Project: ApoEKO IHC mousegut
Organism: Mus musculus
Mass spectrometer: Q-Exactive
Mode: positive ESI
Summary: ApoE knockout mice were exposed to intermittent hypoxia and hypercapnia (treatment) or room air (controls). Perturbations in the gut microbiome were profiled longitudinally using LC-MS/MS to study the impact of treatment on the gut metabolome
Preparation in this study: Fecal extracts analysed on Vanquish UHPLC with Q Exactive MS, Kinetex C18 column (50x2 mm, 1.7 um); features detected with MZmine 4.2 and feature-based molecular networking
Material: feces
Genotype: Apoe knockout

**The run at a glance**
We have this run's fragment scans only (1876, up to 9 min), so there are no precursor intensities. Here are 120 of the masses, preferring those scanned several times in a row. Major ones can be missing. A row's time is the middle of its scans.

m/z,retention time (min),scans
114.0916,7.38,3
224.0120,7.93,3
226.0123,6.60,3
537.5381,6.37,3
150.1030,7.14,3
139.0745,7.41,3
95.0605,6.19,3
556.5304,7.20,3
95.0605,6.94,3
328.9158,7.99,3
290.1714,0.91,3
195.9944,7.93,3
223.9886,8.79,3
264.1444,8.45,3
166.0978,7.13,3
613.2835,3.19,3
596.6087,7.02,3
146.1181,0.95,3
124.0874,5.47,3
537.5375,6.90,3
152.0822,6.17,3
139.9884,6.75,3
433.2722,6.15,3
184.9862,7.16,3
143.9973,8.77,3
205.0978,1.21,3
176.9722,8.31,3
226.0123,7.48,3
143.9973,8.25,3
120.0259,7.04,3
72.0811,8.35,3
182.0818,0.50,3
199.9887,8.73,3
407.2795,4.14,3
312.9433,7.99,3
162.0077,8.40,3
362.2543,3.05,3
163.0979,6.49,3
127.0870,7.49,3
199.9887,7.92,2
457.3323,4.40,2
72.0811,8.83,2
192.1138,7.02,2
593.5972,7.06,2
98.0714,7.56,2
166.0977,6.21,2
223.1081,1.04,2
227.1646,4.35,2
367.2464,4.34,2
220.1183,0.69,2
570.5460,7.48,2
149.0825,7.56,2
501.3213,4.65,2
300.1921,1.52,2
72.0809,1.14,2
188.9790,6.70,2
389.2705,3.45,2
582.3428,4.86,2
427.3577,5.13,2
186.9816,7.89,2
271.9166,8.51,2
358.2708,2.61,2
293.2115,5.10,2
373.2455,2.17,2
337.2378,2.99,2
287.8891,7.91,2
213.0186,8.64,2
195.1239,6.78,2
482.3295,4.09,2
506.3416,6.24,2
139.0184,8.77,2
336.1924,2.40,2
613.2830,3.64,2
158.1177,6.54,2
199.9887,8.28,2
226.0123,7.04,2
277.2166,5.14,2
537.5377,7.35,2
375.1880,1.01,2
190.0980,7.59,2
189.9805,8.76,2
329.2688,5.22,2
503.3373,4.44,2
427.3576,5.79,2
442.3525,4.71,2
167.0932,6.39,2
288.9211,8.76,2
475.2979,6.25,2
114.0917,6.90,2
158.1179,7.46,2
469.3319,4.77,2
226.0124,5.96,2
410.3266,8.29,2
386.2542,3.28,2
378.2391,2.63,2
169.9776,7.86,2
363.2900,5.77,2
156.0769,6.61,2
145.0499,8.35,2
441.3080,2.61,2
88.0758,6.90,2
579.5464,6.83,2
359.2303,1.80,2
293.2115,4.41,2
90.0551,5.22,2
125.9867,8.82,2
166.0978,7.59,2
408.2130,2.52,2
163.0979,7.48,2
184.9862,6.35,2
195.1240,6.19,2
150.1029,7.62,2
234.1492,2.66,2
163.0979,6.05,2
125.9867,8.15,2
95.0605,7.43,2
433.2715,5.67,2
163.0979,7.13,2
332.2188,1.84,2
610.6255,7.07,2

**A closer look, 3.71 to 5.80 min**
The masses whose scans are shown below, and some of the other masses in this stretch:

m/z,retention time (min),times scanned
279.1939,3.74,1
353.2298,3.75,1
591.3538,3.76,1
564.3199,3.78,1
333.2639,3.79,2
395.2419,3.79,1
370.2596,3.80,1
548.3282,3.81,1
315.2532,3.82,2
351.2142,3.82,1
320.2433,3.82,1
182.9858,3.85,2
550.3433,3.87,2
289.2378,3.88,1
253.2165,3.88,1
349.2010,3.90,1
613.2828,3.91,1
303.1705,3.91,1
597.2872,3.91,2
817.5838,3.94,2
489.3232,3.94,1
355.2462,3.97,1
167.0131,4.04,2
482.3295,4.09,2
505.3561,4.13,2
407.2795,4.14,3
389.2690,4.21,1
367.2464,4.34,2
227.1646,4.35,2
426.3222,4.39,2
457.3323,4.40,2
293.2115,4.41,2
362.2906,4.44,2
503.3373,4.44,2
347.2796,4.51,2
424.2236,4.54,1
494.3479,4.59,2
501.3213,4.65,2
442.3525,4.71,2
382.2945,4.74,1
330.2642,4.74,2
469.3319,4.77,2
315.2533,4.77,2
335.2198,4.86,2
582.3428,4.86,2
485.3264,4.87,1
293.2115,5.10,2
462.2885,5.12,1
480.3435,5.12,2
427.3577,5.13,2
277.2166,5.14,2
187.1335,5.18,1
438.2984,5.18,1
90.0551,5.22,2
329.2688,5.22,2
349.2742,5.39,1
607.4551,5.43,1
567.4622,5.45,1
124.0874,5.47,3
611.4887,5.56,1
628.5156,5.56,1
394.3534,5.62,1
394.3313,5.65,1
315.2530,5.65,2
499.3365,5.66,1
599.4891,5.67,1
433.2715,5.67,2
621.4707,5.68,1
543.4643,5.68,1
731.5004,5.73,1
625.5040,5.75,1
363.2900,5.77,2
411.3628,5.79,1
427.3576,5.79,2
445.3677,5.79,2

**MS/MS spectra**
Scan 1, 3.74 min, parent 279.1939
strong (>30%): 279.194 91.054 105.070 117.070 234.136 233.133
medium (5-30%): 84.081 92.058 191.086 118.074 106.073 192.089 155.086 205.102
Composition C20H24N+; not identified further. Class: Dibenzocycloheptenes. What was isolated is the M+1 isotope of that ion.

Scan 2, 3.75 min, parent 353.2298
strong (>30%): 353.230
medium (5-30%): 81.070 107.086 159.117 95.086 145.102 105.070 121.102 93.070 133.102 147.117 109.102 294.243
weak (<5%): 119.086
Best ion formula, uncertain: C18H34NaO5+. This scan alone may not settle the call.
Assigned peaks: 353.230 C18H34NaO5+ precursor | 159.117 C12H15+ | 147.117 C11H15+ | 145.102 C11H13+ | 133.102 C10H13+ | 119.086 C9H11+ | 109.102 C8H13+ | 107.086 C8H11+ | 105.070 C8H9+ | 95.086 C7H11+ | 93.070 C7H9+ | 81.070 C6H9+

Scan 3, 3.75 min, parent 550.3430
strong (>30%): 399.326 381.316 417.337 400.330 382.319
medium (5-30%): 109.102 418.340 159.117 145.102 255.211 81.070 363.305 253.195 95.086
Likely formula C27H48O8S ([M+NH4]+, ion C27H52NO8S+).

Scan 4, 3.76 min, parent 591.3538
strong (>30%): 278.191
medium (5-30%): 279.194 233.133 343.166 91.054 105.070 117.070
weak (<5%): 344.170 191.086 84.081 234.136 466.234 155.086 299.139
By mass alone: 117.070 C9H9+, 105.070 C8H9+, 91.054 C7H7+. No formula scored well. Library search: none.

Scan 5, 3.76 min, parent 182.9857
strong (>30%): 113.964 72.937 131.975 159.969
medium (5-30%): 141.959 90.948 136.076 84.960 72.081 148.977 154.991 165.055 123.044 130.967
Reads as inorganic or metal-containing ion.

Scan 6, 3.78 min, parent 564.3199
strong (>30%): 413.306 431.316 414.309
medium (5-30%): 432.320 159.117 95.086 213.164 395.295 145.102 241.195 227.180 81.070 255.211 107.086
Likely formula C27H46O9S ([M+NH4]+, ion C27H50NO9S+).

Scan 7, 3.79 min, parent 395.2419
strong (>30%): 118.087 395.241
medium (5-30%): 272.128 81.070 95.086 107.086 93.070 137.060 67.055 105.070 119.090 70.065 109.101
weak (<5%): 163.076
Best ion formula, uncertain: C20H36NaO6+. This scan alone may not settle the call. Some main peaks are unassigned, so the spectrum may be mixed.

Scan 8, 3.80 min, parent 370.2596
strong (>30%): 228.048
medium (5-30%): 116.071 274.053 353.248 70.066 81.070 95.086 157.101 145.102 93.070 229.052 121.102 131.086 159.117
Composition C20H36NO5+; not identified further. This scan alone may not settle the call. Some main peaks are unassigned, so the spectrum may be mixed.

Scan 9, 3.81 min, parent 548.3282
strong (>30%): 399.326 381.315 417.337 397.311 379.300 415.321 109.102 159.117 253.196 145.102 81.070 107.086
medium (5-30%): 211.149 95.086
By mass alone: 159.117 C12H15+, 145.102 C11H13+, 109.102 C8H13+, 107.086 C8H11+, 95.086 C7H11+, 81.070 C6H9+. No formula scored well. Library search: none.

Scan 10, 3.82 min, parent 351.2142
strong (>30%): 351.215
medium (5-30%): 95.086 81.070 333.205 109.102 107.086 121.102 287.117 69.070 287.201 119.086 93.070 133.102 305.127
Best ion formula, uncertain: C18H32NaO5+. This ion alone may not settle the call.
Assigned peaks: 351.215 C18H32NaO5+ precursor | 333.205 C18H30NaO4+ (H2O lost) | 133.102 C10H13+ | 119.086 C9H11+ | 109.102 C8H13+ | 107.086 C8H11+ | 95.086 C7H11+ | 93.070 C7H9+ | 81.070 C6H9+ | 69.070 C5H9+

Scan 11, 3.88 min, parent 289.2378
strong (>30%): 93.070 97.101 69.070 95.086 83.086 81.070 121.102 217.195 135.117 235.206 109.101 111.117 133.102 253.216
Likely formula C16H32O4 ([M+H]+, ion C16H33O4+).
Structure candidates for C16H32O4 [M+H]+, most likely first: 10,16-dihydroxyhexadecanoic acid, O=C(O)CCCCCCCCC(O)CCCCCCO 0.13 | 9,16-dihydroxy-palmitic acid, O=C(O)CCCCCCCC(O)CCCCCCCO 0.05 | 11,16-dihydroxyhexadecanoic acid, O=C(O)CCCCCCCCCC(O)CCCCCO 0.03 | none of these 0.79
Assigned peaks: 253.216 C16H29O2+ (2 H2O lost) | 235.206 C16H27O+ (3 H2O lost) | 217.195 C16H25+ | 135.117 C10H15+ | 133.102 C10H13+ | 111.117 C8H15+ (C8H18O4 lost) | 109.101 C8H13+ | 97.101 C7H13+ (C9H20O4 lost) | 95.086 C7H11+ | 93.070 C7H9+ | 83.086 C6H11+ | 81.070 C6H9+ | 69.070 C5H9+

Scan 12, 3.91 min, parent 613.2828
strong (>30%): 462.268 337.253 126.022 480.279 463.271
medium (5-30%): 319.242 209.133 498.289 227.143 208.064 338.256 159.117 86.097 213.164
Composition C26H49N2O10S2+; not identified further.
Assigned peaks: 227.143 C16H19O+ | 213.164 C16H21+ | 208.064 C7H14NO4S+ | 159.117 C12H15+ | 126.022 C2H8NO3S+ | 86.097 C5H12N+

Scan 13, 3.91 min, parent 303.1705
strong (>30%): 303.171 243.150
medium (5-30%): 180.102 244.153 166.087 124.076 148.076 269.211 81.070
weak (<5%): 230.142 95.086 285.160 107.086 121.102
Tentatively CCC1=C(C)C(=O)NC1=Cc1[nH]c(C)c(CCC(=O)O)c1C or a related isomer (C17H22N2O3, [M+H]+).
Structure candidates for C17H22N2O3 [M+H]+, most likely first: CCC1=C(C)C(=O)NC1=Cc1[nH]c(C)c(CCC(=O)O)c1C 0.29 | CCC1=C(CC)C(=Cc2[nH]cc(CCC(=O)O)c2C)NC1=O 0.05 | CCC1=C(C)C(=O)NC1=Cc1cc(C)c(CCCC(=O)O)[nH]1 0.04 | none of these 0.62
Assigned peaks: 303.171 C17H23N2O3+ precursor | 285.160 C17H21N2O2+ (H2O lost) | 243.150 C15H19N2O+ (C2H4O2 lost) | 180.102 C10H14NO2+ (C7H9NO lost) | 166.087 C9H12NO2+ (C8H11NO lost) | 148.076 C9H10NO+ (C8H13NO2 lost) | 124.076 C7H10NO+ (C10H13NO2 lost) | 107.086 C8H11+ (C9H12N2O3 lost) | 95.086 C7H11+ | 81.070 C6H9+

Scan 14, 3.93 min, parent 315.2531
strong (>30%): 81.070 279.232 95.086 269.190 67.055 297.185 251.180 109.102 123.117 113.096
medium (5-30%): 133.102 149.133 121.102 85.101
Losses from the precursor: 2 H2O to 279.232. By mass alone: 123.117 C9H15+, 113.096 C7H13O+, 109.102 C8H13+, 95.086 C7H11+, 85.101 C6H13+, 81.070 C6H9+, 67.055 C5H7+. No formula scored well. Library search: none.

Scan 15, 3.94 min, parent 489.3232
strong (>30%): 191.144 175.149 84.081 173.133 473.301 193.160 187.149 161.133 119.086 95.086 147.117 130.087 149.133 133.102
By mass alone: 173.133 C13H17+, 161.133 C12H17+, 149.133 C11H17+, 147.117 C11H15+, 133.102 C10H13+, 130.087 C6H12NO2+, 119.086 C9H11+, 95.086 C7H11+, 84.081 C5H10N+. Often a marker: 84.081 (lysine or pipecolate immonium); isomers are possible. Ranked ion formulas (unconfirmed): C30H41N4O2+, score 0.24. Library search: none.

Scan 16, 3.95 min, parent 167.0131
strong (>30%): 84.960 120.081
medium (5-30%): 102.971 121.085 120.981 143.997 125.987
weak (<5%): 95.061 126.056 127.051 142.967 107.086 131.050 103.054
Probably not a sample metabolite as such: calcium adduct ion, CaC5H7N2O2+. This scan alone may not settle the call.

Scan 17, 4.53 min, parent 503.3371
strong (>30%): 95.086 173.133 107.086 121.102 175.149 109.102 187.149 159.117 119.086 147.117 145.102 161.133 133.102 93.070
By mass alone: 173.133 C13H17+, 161.133 C12H17+, 159.117 C12H15+, 147.117 C11H15+, 145.102 C11H13+, 133.102 C10H13+, 119.086 C9H11+, 109.102 C8H13+, 107.086 C8H11+, 95.086 C7H11+, 93.070 C7H9+. No formula scored well. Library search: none.

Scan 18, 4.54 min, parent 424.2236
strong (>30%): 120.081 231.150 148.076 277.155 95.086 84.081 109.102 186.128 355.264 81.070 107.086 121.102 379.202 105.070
Likely formula C24H29N3O4 ([M+H]+, ion C24H30N3O4+). Class: Carboxylic acids and derivatives. This scan alone may not settle the call.
Assigned peaks: 379.202 C23H27N2O3+ (CH3NO lost) | 277.155 C15H21N2O3+ (C9H9NO lost) | 231.150 C14H19N2O+ (C10H11NO3 lost) | 186.128 C13H16N+ | 148.076 C9H10NO+ | 120.081 C8H10N+ | 109.102 C8H13+ | 107.086 C8H11+ | 105.070 C8H9+ | 95.086 C7H11+ | 84.081 C5H10N+ | 81.070 C6H9+

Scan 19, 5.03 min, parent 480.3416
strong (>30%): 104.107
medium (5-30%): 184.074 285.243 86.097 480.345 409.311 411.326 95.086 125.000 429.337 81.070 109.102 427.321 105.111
By mass alone: 109.102 C8H13+, 104.107 C5H14NO+, 95.086 C7H11+, 86.097 C5H12N+, 81.070 C6H9+. Often a marker: 104.107 (choline); isomers are possible. No formula scored well. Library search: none.

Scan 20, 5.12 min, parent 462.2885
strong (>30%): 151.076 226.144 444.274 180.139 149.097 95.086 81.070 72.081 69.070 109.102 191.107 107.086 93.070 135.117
By mass alone: 149.097 C10H13O+, 135.117 C10H15+, 109.102 C8H13+, 107.086 C8H11+, 95.086 C7H11+, 93.070 C7H9+, 81.070 C6H9+, 72.081 C4H10N+, 69.070 C5H9+. No formula scored well. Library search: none.

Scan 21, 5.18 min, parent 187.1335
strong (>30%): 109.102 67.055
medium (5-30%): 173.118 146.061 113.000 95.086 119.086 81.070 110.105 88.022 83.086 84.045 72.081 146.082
Likely formula C10H18O3 ([M+H]+, ion C10H19O3+).
Structure candidates for C10H18O3 [M+H]+, most likely first: Methyl 9-oxononanoate, COC(=O)CCCCCCCC=O 0.23 | none of these 0.77
Assigned peaks: 173.118 C9H17O3+ (CH2 lost) | 119.086 C9H11+ | 109.102 C8H13+ (C2H6O3 lost) | 95.086 C7H11+ (C3H8O3 lost) | 83.086 C6H11+ (C4H8O3 lost) | 81.070 C6H9+ (C4H10O3 lost) | 67.055 C5H7+ (C5H12O3 lost)

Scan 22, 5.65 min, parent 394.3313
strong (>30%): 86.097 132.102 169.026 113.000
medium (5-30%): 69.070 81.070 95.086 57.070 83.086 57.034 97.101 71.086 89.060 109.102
Likely the lipid FA 18:2 amide of leucine (C24H43NO3, [M+H]+).
Assigned peaks: 132.102 C6H14NO2+ | 109.102 C8H13+ | 97.101 C7H13+ | 95.086 C7H11+ | 86.097 C5H12N+ | 83.086 C6H11+ | 81.070 C6H9+ | 71.086 C5H11+ | 69.070 C5H9+ | 57.070 C4H9+ | 57.034 C3H5O+

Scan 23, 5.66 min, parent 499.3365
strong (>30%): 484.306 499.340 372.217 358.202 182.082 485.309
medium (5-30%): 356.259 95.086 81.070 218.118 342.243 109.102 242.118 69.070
By mass alone: 109.102 C8H13+, 95.086 C7H11+, 81.070 C6H9+, 69.070 C5H9+. No formula scored well. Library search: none.

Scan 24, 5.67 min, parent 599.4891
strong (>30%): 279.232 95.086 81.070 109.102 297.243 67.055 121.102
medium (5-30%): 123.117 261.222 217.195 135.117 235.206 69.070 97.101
Best ion formula, uncertain: C35H67O7+.
Assigned peaks: 297.243 C18H33O3+ | 279.232 C18H31O2+ | 261.222 C18H29O+ | 235.206 C16H27O+ | 217.195 C16H25+ | 135.117 C10H15+ | 123.117 C9H15+ | 109.102 C8H13+ | 97.101 C7H13+ | 95.086 C7H11+ | 81.070 C6H9+ | 69.070 C5H9+ | 67.055 C5H7+

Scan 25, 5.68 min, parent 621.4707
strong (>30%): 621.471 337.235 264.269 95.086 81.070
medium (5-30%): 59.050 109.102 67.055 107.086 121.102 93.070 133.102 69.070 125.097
By mass alone: 133.102 C10H13+, 125.097 C8H13O+, 109.102 C8H13+, 107.086 C8H11+, 95.086 C7H11+, 93.070 C7H9+, 81.070 C6H9+, 69.070 C5H9+, 67.055 C5H7+, 59.050 C3H7O+. No formula scored well. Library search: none.

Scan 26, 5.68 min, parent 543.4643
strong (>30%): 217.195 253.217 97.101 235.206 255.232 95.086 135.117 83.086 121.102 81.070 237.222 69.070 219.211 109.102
By mass alone: 135.117 C10H15+, 109.102 C8H13+, 97.101 C7H13+, 95.086 C7H11+, 83.086 C6H11+, 81.070 C6H9+, 69.070 C5H9+. Ranked ion formulas (unconfirmed): C32H63O6+, score 0.47. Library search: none.

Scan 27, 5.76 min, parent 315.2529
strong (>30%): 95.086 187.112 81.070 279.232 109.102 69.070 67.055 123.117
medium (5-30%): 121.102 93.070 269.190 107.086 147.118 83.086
Losses from the precursor: 2 H2O to 279.232. By mass alone: 123.117 C9H15+, 109.102 C8H13+, 107.086 C8H11+, 95.086 C7H11+, 93.070 C7H9+, 83.086 C6H11+, 81.070 C6H9+, 69.070 C5H9+, 67.055 C5H7+. No formula scored well. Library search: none.

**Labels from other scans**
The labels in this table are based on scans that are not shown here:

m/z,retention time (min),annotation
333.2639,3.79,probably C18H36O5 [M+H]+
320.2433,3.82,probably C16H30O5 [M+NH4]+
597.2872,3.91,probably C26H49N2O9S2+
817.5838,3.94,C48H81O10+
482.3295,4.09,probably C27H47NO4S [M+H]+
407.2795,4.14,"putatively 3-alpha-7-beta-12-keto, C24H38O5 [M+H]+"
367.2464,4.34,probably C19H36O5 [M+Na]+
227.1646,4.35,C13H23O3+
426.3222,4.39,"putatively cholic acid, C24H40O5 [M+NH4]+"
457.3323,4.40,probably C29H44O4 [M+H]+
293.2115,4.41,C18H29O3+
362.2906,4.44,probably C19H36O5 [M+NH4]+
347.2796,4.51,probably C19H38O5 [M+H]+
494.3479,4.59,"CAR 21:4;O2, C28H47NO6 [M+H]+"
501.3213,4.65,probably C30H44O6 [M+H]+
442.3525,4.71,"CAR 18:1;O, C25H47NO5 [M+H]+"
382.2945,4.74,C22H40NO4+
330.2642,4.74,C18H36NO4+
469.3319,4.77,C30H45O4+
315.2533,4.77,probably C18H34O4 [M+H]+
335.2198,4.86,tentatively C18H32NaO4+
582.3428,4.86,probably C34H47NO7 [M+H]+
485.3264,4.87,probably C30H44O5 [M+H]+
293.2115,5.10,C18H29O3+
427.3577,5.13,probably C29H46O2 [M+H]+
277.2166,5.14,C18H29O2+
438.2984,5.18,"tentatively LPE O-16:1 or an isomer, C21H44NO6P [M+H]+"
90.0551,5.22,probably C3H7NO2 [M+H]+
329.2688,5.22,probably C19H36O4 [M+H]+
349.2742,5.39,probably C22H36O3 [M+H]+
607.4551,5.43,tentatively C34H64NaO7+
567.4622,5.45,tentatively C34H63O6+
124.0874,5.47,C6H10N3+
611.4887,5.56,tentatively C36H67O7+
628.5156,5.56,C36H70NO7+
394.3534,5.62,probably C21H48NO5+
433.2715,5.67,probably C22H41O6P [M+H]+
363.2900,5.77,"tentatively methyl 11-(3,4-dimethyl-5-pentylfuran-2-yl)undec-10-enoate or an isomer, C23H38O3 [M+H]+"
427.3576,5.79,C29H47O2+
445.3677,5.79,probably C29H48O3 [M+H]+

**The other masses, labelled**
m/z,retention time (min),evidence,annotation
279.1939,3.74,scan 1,perhaps an isotope peak of C20H24N+
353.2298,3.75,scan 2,tentatively C18H34NaO5+
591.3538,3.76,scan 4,not assigned
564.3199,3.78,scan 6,probably C27H46O9S [M+NH4]+
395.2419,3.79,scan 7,tentatively C20H36NaO6+ (the spectrum may be mixed)
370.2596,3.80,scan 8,probably C20H36NO5+ (the spectrum may be mixed)
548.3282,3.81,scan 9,not assigned
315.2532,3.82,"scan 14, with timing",probably [M+H-H2O]+ of the molecule that gives 333.2639 (C18H36O5)
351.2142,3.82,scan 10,tentatively C18H32NaO5+
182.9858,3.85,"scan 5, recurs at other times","probably an inorganic or metal-containing ion (perhaps background, or a peak's tail)"
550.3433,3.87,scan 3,probably C27H48O8S [M+NH4]+
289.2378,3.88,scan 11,probably C16H32O4 [M+H]+
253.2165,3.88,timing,probably [M+H-2H2O]+ of the molecule that gives 289.2378 (C16H32O4)
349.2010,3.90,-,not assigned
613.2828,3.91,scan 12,C26H49N2O10S2+
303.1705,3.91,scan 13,"tentatively CCC1=C(C)C(=O)NC1=Cc1[nH]c(C)c(CCC(=O)O)c1C or an isomer, C17H22N2O3 [M+H]+"
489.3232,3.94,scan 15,not assigned
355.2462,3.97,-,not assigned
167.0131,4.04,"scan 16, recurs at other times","probably a calcium adduct ion (perhaps background, or a peak's tail)"
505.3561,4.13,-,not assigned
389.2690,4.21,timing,probably [M+H-H2O]+ of the molecule that gives 407.2795 (putatively 3-alpha-7-beta-12-keto)
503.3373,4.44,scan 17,not assigned
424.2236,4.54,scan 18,probably C24H29N3O4 [M+H]+
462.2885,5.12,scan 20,not assigned
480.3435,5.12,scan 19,not assigned
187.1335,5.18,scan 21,probably C10H18O3 [M+H]+
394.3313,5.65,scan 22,"likely FA 18:2 amide of leucine, C24H43NO3 [M+H]+"
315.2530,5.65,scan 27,not assigned
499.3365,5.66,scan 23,not assigned
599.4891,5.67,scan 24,tentatively C35H67O7+
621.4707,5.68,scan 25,not assigned
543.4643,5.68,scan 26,not assigned
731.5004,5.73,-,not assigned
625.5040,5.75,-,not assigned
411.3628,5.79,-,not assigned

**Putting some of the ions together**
- At 3.79 min, 2 masses probably come from one molecule, C18H36O5: 333.2639 [M+H]+ and 315.2532 [M+H-H2O]+.
- At 3.88 min, 2 masses probably come from one molecule, C16H32O4: 289.2378 [M+H]+ and 253.2165 [M+H-2H2O]+.
- At 4.14 min, 2 masses probably come from one molecule, putatively 3-alpha-7-beta-12-keto (C24H38O5): 407.2795 [M+H]+ and 389.2690 [M+H-H2O]+.